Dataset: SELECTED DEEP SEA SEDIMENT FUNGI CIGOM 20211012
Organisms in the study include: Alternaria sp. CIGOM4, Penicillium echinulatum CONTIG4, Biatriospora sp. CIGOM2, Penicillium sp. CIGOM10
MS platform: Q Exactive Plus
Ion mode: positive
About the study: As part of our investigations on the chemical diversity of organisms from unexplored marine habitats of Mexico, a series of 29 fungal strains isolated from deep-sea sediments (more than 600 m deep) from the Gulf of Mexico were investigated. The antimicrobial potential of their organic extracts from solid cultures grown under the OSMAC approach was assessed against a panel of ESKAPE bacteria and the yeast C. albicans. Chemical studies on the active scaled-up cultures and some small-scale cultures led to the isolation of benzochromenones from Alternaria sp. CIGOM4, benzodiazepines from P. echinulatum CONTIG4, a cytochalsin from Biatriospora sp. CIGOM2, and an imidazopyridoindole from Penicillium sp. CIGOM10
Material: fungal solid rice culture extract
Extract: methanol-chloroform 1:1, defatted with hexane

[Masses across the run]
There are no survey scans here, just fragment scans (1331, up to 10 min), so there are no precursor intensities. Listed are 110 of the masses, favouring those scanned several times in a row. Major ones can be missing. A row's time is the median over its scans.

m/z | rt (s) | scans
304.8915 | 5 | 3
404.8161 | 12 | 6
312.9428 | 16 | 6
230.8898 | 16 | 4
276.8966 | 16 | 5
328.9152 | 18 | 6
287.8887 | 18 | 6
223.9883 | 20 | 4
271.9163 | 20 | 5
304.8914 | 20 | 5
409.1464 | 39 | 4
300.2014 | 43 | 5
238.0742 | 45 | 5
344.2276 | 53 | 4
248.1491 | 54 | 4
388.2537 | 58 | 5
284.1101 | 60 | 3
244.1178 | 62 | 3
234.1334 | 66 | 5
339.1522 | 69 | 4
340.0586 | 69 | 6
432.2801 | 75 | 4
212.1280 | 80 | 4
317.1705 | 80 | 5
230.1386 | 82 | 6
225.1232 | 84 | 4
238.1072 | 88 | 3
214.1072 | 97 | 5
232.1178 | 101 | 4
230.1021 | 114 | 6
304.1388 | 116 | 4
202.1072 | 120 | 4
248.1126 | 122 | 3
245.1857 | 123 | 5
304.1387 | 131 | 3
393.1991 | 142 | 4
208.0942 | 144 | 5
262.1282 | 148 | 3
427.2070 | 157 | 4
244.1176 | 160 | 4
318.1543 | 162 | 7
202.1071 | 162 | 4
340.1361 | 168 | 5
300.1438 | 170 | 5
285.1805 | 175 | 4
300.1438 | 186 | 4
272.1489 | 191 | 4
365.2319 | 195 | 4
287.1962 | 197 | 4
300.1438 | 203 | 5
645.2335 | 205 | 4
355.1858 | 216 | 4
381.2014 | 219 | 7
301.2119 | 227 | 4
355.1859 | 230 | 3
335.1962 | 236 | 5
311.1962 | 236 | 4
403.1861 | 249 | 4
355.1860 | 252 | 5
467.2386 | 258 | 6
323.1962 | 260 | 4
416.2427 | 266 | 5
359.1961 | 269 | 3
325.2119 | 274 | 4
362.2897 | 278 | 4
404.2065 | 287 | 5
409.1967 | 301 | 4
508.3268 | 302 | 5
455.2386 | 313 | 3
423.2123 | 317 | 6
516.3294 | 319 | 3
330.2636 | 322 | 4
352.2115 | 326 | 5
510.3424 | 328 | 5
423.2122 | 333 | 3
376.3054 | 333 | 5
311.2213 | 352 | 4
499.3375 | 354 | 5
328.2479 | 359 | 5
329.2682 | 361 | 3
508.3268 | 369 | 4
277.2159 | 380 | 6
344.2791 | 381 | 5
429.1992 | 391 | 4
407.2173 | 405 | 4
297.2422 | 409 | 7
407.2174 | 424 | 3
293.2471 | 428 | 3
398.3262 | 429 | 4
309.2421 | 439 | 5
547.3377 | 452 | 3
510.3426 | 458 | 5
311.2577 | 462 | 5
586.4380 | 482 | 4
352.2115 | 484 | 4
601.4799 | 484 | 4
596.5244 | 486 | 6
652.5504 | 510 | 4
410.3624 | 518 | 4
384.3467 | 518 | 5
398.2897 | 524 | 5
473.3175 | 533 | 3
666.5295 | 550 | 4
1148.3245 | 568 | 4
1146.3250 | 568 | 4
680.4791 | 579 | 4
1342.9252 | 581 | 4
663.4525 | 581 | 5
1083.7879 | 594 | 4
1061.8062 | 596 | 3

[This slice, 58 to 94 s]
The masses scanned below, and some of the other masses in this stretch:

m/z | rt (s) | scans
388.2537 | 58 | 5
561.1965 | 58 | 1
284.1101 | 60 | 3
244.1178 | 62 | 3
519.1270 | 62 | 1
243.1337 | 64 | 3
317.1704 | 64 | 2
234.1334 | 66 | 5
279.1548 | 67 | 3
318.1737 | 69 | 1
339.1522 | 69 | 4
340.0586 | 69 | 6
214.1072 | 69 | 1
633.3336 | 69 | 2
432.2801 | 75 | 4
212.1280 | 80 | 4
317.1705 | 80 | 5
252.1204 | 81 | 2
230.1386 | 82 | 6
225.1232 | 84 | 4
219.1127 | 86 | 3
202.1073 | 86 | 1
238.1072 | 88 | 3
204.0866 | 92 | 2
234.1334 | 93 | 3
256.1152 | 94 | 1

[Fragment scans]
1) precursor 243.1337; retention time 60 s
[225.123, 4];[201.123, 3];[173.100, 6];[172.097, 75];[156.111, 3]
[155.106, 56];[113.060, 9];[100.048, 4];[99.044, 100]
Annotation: The ion is C11H19N2O4+.
Peak formulas, by exact mass:
  172.097 = C8H14NO3+
  155.106 = C9H15O2+
  113.060 = C6H9O2+
  99.044 = C5H7O2+

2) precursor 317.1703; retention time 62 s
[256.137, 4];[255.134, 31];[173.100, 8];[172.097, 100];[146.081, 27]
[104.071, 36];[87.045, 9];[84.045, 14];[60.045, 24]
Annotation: Best ion formula, uncertain: C14H25N2O6+.
Peak formulas, by exact mass:
  255.134 = C12H19N2O4+
  172.097 = C8H14NO3+
  146.081 = C6H12NO3+
  104.071 = C4H10NO2+
  87.045 = C4H7O2+
  84.045 = C4H6NO+
  60.045 = C2H6NO+

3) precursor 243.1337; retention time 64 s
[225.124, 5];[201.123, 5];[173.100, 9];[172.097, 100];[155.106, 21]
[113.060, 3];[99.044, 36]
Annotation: The ion is C11H19N2O4+. Likely class: Carboxylic acids and derivatives.
Peak formulas, by exact mass:
  225.124 = C11H17N2O3+
  201.123 = C9H17N2O3+
  172.097 = C8H14NO3+
  155.106 = C9H15O2+
  99.044 = C5H7O2+

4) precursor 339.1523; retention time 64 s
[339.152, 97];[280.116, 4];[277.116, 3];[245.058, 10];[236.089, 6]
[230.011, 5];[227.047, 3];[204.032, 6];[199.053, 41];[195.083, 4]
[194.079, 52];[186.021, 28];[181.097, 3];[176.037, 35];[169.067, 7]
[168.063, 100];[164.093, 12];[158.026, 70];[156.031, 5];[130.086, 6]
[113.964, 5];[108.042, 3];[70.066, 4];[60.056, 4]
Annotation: Best ion formula, uncertain: C14H24N2NaO6+. Another ion of the same compound would help confirm this.

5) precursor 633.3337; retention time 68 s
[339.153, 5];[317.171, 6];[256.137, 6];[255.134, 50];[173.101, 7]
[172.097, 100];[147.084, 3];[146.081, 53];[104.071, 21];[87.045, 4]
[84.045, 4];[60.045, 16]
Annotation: Small ions: 172.097 C8H14NO3+, 146.081 C6H12NO3+, 104.071 C4H10NO2+. Formula: undetermined. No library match.

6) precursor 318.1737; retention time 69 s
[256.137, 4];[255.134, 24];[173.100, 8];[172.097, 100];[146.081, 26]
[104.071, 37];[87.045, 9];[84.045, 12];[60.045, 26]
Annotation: Best ion formula, uncertain: C14H25N2O6+. The selected precursor is its M+1 isotope peak.

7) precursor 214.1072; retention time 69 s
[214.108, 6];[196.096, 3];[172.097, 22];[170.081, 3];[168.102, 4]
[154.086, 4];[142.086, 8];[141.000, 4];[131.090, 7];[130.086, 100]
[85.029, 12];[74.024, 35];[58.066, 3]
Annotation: Ion C10H16NO4+, likely [M+H]+ of C10H15NO4; structure open.
Peak formulas, by exact mass:
  214.108 = C10H16NO4+ precursor
  172.097 = C8H14NO3+
  168.102 = C9H14NO2+
  154.086 = C8H12NO2+
  142.086 = C7H12NO2+
  130.086 = C6H12NO2+
  85.029 = C4H5O2+
  74.024 = C2H4NO2+

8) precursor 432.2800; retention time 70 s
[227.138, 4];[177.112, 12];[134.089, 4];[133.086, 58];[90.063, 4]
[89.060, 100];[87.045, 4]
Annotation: Likely Nonaethylene glycol, OCCOCCOCCOCCOCCOCCOCCOCCOCCO (C18H38O10, [M+NH4]+).
Ranked candidates for C18H38O10 [M+NH4]+:
  Nonaethylene glycol, OCCOCCOCCOCCOCCOCCOCCOCCOCCO 86%
  none of these 14%
Peak formulas, by exact mass:
  177.112 = C8H17O4+ (piece *CCOCCOCCOCCO)
  133.086 = C6H13O3+ (piece *CCOCCOCCO)
  89.060 = C4H9O2+ (piece *CCOCCO)
  87.045 = C4H7O2+

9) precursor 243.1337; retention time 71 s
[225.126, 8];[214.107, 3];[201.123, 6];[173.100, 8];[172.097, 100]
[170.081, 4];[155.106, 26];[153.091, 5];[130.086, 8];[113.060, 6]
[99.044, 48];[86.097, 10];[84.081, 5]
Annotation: The ion is C11H19N2O4+. Likely class: Carboxylic acids and derivatives.
Peak formulas, by exact mass:
  201.123 = C9H17N2O3+
  172.097 = C8H14NO3+
  170.081 = C8H12NO3+
  155.106 = C9H15O2+
  153.091 = C9H13O2+
  130.086 = C6H12NO2+
  113.060 = C6H9O2+
  99.044 = C5H7O2+
  86.097 = C5H12N+
  84.081 = C5H10N+

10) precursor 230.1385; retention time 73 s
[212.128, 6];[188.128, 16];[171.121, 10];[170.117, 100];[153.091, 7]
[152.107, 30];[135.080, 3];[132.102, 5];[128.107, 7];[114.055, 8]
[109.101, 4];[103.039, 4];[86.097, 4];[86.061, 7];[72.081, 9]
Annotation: The ion is C11H20NO4+.
Peak formulas, by exact mass:
  212.128 = C11H18NO3+
  188.128 = C9H18NO3+
  170.117 = C9H16NO2+
  153.091 = C9H13O2+
  152.107 = C9H14NO+
  132.102 = C6H14NO2+
  128.107 = C7H14NO+
  114.055 = C5H8NO2+
  103.039 = C4H7O3+
  86.097 = C5H12N+
  86.061 = C4H8NO+
  72.081 = C4H10N+

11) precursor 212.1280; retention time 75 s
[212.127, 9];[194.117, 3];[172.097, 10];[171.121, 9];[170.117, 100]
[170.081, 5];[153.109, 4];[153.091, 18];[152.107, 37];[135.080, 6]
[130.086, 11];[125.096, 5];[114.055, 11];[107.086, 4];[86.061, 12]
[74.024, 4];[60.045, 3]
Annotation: The ion is C11H18NO3+.
Peak formulas, by exact mass:
  212.127 = C11H18NO3+ precursor
  172.097 = C8H14NO3+
  170.117 = C9H16NO2+
  170.081 = C8H12NO3+
  153.091 = C9H13O2+
  152.107 = C9H14NO+
  135.080 = C9H11O+
  130.086 = C6H12NO2+
  125.096 = C8H13O+
  114.055 = C5H8NO2+
  107.086 = C8H11+
  86.061 = C4H8NO+

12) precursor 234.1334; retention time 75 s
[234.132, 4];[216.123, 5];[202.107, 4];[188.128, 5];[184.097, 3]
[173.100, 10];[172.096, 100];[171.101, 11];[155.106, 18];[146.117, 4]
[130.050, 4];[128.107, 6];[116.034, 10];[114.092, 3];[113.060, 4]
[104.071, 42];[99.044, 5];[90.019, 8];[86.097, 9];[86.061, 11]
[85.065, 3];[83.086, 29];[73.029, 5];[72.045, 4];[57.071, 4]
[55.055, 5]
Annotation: Ion C10H20NO5+, likely [M+H]+ of C10H19NO5; structure open.
Peak formulas, by exact mass:
  234.132 = C10H20NO5+ precursor
  216.123 = C10H18NO4+
  202.107 = C9H16NO4+
  188.128 = C9H18NO3+
  172.096 = C8H14NO3+
  171.101 = C9H15O3+
  155.106 = C9H15O2+
  146.117 = C7H16NO2+
  128.107 = C7H14NO+
  116.034 = C4H6NO3+
  104.071 = C4H10NO2+
  99.044 = C5H7O2+
  90.019 = C2H4NO3+
  86.097 = C5H12N+
  86.061 = C4H8NO+
  83.086 = C6H11+
  73.029 = C3H5O2+
  72.045 = C3H6NO+
  55.055 = C4H7+

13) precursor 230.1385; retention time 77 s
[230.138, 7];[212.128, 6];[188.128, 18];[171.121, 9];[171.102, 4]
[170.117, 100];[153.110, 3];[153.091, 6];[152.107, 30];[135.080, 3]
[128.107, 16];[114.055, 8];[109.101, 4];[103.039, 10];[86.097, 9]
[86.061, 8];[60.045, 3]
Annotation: The ion is C11H20NO4+.
Peak formulas, by exact mass:
  230.138 = C11H20NO4+ precursor
  212.128 = C11H18NO3+
  188.128 = C9H18NO3+
  171.102 = C9H15O3+
  170.117 = C9H16NO2+
  153.091 = C9H13O2+
  152.107 = C9H14NO+
  128.107 = C7H14NO+
  114.055 = C5H8NO2+
  109.101 = C8H13+
  103.039 = C4H7O3+
  86.097 = C5H12N+
  86.061 = C4H8NO+

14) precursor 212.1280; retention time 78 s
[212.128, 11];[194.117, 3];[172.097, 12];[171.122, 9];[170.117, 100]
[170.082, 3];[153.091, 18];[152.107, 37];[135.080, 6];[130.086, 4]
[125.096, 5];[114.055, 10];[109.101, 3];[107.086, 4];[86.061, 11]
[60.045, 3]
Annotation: The ion is C11H18NO3+.
Peak formulas, by exact mass:
  212.128 = C11H18NO3+ precursor
  172.097 = C8H14NO3+
  170.117 = C9H16NO2+
  153.091 = C9H13O2+
  152.107 = C9H14NO+
  135.080 = C9H11O+
  130.086 = C6H12NO2+
  125.096 = C8H13O+
  114.055 = C5H8NO2+
  107.086 = C8H11+
  86.061 = C4H8NO+

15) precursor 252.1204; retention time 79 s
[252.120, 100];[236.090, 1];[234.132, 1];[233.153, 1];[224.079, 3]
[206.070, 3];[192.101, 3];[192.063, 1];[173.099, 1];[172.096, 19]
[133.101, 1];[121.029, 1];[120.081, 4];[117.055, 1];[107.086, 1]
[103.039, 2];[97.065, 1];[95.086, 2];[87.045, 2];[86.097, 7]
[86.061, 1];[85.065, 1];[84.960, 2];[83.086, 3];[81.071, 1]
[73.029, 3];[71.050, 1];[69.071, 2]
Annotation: The ion is C11H19NNaO4+. Another ion of the same compound would help confirm this.
Peak formulas, by exact mass:
  252.120 = C11H19NNaO4+ precursor
  236.090 = C10H15NNaO4+
  192.063 = C8H11NNaO3+
  172.096 = C8H14NO3+
  133.101 = C10H13+
  121.029 = C7H5O2+
  120.081 = C8H10N+
  117.055 = C5H9O3+
  107.086 = C8H11+
  103.039 = C4H7O3+
  97.065 = C6H9O+
  95.086 = C7H11+
  87.045 = C4H7O2+
  86.097 = C5H12N+
  86.061 = C4H8NO+
  85.065 = C5H9O+
  83.086 = C6H11+
  81.071 = C6H9+
  73.029 = C3H5O2+
  71.050 = C4H7O+
  69.071 = C5H9+

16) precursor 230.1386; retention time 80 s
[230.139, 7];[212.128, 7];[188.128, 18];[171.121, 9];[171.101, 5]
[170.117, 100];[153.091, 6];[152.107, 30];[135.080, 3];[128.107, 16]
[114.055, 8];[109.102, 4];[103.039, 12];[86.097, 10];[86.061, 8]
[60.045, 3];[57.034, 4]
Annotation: The ion is C11H20NO4+.
Peak formulas, by exact mass:
  230.139 = C11H20NO4+ precursor
  212.128 = C11H18NO3+
  188.128 = C9H18NO3+
  171.101 = C9H15O3+
  170.117 = C9H16NO2+
  153.091 = C9H13O2+
  152.107 = C9H14NO+
  128.107 = C7H14NO+
  114.055 = C5H8NO2+
  103.039 = C4H7O3+
  86.097 = C5H12N+
  86.061 = C4H8NO+

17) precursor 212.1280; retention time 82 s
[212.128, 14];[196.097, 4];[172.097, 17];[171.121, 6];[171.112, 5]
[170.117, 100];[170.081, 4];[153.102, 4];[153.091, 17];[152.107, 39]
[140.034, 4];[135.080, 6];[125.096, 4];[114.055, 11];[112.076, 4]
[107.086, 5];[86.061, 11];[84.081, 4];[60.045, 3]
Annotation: The ion is C11H18NO3+.
Peak formulas, by exact mass:
  212.128 = C11H18NO3+ precursor
  196.097 = C10H14NO3+
  172.097 = C8H14NO3+
  170.117 = C9H16NO2+
  170.081 = C8H12NO3+
  153.091 = C9H13O2+
  152.107 = C9H14NO+
  135.080 = C9H11O+
  125.096 = C8H13O+
  114.055 = C5H8NO2+
  107.086 = C8H11+
  86.061 = C4H8NO+
  84.081 = C5H10N+

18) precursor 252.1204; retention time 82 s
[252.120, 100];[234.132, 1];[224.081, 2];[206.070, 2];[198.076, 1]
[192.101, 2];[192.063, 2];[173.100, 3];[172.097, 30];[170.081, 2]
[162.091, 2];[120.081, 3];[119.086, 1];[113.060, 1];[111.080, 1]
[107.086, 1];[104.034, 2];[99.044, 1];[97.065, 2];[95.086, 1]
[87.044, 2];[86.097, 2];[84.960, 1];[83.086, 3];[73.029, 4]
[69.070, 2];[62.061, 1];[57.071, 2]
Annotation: The ion is C11H19NNaO4+. Another ion of the same compound would help confirm this.
Peak formulas, by exact mass:
  252.120 = C11H19NNaO4+ precursor
  192.063 = C8H11NNaO3+
  172.097 = C8H14NO3+
  170.081 = C8H12NO3+
  162.091 = C10H12NO+
  120.081 = C8H10N+
  119.086 = C9H11+
  113.060 = C6H9O2+
  111.080 = C7H11O+
  107.086 = C8H11+
  104.034 = C3H6NO3+
  99.044 = C5H7O2+
  97.065 = C6H9O+
  95.086 = C7H11+
  87.044 = C4H7O2+
  86.097 = C5H12N+
  83.086 = C6H11+
  73.029 = C3H5O2+
  69.070 = C5H9+
  62.061 = C2H8NO+
  57.071 = C4H9+

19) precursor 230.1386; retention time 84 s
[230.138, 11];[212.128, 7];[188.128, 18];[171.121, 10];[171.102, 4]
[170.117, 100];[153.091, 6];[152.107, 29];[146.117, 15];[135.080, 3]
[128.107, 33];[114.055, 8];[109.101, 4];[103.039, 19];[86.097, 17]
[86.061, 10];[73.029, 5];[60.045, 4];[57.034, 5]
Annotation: The ion is C11H20NO4+.
Peak formulas, by exact mass:
  230.138 = C11H20NO4+ precursor
  212.128 = C11H18NO3+
  188.128 = C9H18NO3+
  170.117 = C9H16NO2+
  153.091 = C9H13O2+
  152.107 = C9H14NO+
  146.117 = C7H16NO2+
  128.107 = C7H14NO+
  114.055 = C5H8NO2+
  109.101 = C8H13+
  103.039 = C4H7O3+
  86.097 = C5H12N+
  86.061 = C4H8NO+
  73.029 = C3H5O2+
  57.034 = C3H5O+

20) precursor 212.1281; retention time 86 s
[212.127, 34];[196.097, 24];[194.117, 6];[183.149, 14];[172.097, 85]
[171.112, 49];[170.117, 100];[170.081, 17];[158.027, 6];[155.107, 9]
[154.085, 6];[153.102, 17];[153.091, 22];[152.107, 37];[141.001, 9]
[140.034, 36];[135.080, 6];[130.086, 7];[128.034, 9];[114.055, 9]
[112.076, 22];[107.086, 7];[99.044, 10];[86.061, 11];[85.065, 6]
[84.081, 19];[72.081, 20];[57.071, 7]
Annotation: Best ion formula, uncertain: C11H18NO3+.
Peak formulas, by exact mass:
  212.127 = C11H18NO3+ precursor
  196.097 = C10H14NO3+
  194.117 = C11H16NO2+
  172.097 = C8H14NO3+
  170.117 = C9H16NO2+
  170.081 = C8H12NO3+
  155.107 = C9H15O2+
  153.091 = C9H13O2+
  152.107 = C9H14NO+
  140.034 = C6H6NO3+
  135.080 = C9H11O+
  130.086 = C6H12NO2+
  128.034 = C5H6NO3+
  114.055 = C5H8NO2+
  112.076 = C6H10NO+
  107.086 = C8H11+
  99.044 = C5H7O2+
  86.061 = C4H8NO+
  85.065 = C5H9O+
  84.081 = C5H10N+
  72.081 = C4H10N+
  57.071 = C4H9+

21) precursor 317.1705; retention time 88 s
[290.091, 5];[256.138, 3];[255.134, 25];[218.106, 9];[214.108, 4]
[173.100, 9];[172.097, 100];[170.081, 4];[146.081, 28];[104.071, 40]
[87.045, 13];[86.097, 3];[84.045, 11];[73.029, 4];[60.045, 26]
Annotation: Best ion formula, uncertain: C14H25N2O6+.
Peak formulas, by exact mass:
  255.134 = C12H19N2O4+
  214.108 = C10H16NO4+
  172.097 = C8H14NO3+
  146.081 = C6H12NO3+
  104.071 = C4H10NO2+
  87.045 = C4H7O2+
  84.045 = C4H6NO+
  73.029 = C3H5O2+
  60.045 = C2H6NO+

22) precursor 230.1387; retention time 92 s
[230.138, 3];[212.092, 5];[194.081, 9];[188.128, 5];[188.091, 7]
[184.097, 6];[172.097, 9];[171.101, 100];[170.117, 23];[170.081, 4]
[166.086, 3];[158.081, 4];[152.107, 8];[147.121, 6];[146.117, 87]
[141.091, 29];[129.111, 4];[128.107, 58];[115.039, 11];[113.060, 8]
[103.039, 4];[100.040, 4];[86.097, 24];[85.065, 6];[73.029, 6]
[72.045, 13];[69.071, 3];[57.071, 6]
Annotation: Ion C11H20NO4+, likely [M+H]+ of C11H19NO4; structure open.
Peak formulas, by exact mass:
  230.138 = C11H20NO4+ precursor
  188.128 = C9H18NO3+
  188.091 = C8H14NO4+
  184.097 = C9H14NO3+
  172.097 = C8H14NO3+
  171.101 = C9H15O3+
  170.117 = C9H16NO2+
  170.081 = C8H12NO3+
  158.081 = C7H12NO3+
  152.107 = C9H14NO+
  146.117 = C7H16NO2+
  141.091 = C8H13O2+
  128.107 = C7H14NO+
  115.039 = C5H7O3+
  113.060 = C6H9O2+
  103.039 = C4H7O3+
  100.040 = C4H6NO2+
  86.097 = C5H12N+
  85.065 = C5H9O+
  73.029 = C3H5O2+
  72.045 = C3H6NO+
  57.071 = C4H9+

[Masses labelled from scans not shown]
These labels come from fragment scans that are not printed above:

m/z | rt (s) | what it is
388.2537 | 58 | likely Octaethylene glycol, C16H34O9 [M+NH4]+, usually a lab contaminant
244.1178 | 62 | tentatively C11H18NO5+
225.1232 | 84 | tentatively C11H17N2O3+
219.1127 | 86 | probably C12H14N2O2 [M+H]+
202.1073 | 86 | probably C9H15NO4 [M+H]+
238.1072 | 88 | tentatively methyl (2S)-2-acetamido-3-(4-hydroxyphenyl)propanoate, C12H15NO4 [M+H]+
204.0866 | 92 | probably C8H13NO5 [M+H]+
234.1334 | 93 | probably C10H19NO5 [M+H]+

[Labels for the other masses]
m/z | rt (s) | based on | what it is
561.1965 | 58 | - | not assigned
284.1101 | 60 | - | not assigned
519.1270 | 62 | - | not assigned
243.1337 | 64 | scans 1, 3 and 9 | C11H19N2O4+
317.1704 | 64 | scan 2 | tentatively C14H25N2O6+
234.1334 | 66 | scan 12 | probably C10H19NO5 [M+H]+
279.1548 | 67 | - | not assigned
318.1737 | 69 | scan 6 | perhaps an isotope peak of C14H25N2O6+
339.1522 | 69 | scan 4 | tentatively C14H24N2NaO6+
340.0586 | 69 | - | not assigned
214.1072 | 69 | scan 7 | probably C10H15NO4 [M+H]+
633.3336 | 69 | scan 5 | not assigned
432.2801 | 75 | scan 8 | likely Nonaethylene glycol, C18H38O10 [M+NH4]+, usually a lab contaminant
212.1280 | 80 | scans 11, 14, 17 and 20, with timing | probably [M+H-H2O]+ of the molecule that gives 230.1386 (C11H19NO4)
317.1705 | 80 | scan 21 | tentatively C14H25N2O6+
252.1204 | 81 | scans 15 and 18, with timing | probably [M+Na]+ of the molecule that gives 230.1386 (C11H19NO4)
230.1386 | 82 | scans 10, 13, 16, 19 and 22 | probably C11H19NO4 [M+H]+
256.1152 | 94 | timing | probably [M+Na]+ of the molecule that gives 234.1334 (C10H19NO5)

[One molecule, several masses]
- At 82 s, 3 masses probably come from one molecule, C11H19NO4: 230.1386 [M+H]+, 252.1204 [M+Na]+ and 212.1280 [M+H-H2O]+.
- At 93 s, 2 masses probably come from one molecule, C10H19NO5: 234.1334 [M+H]+ and 256.1152 [M+Na]+.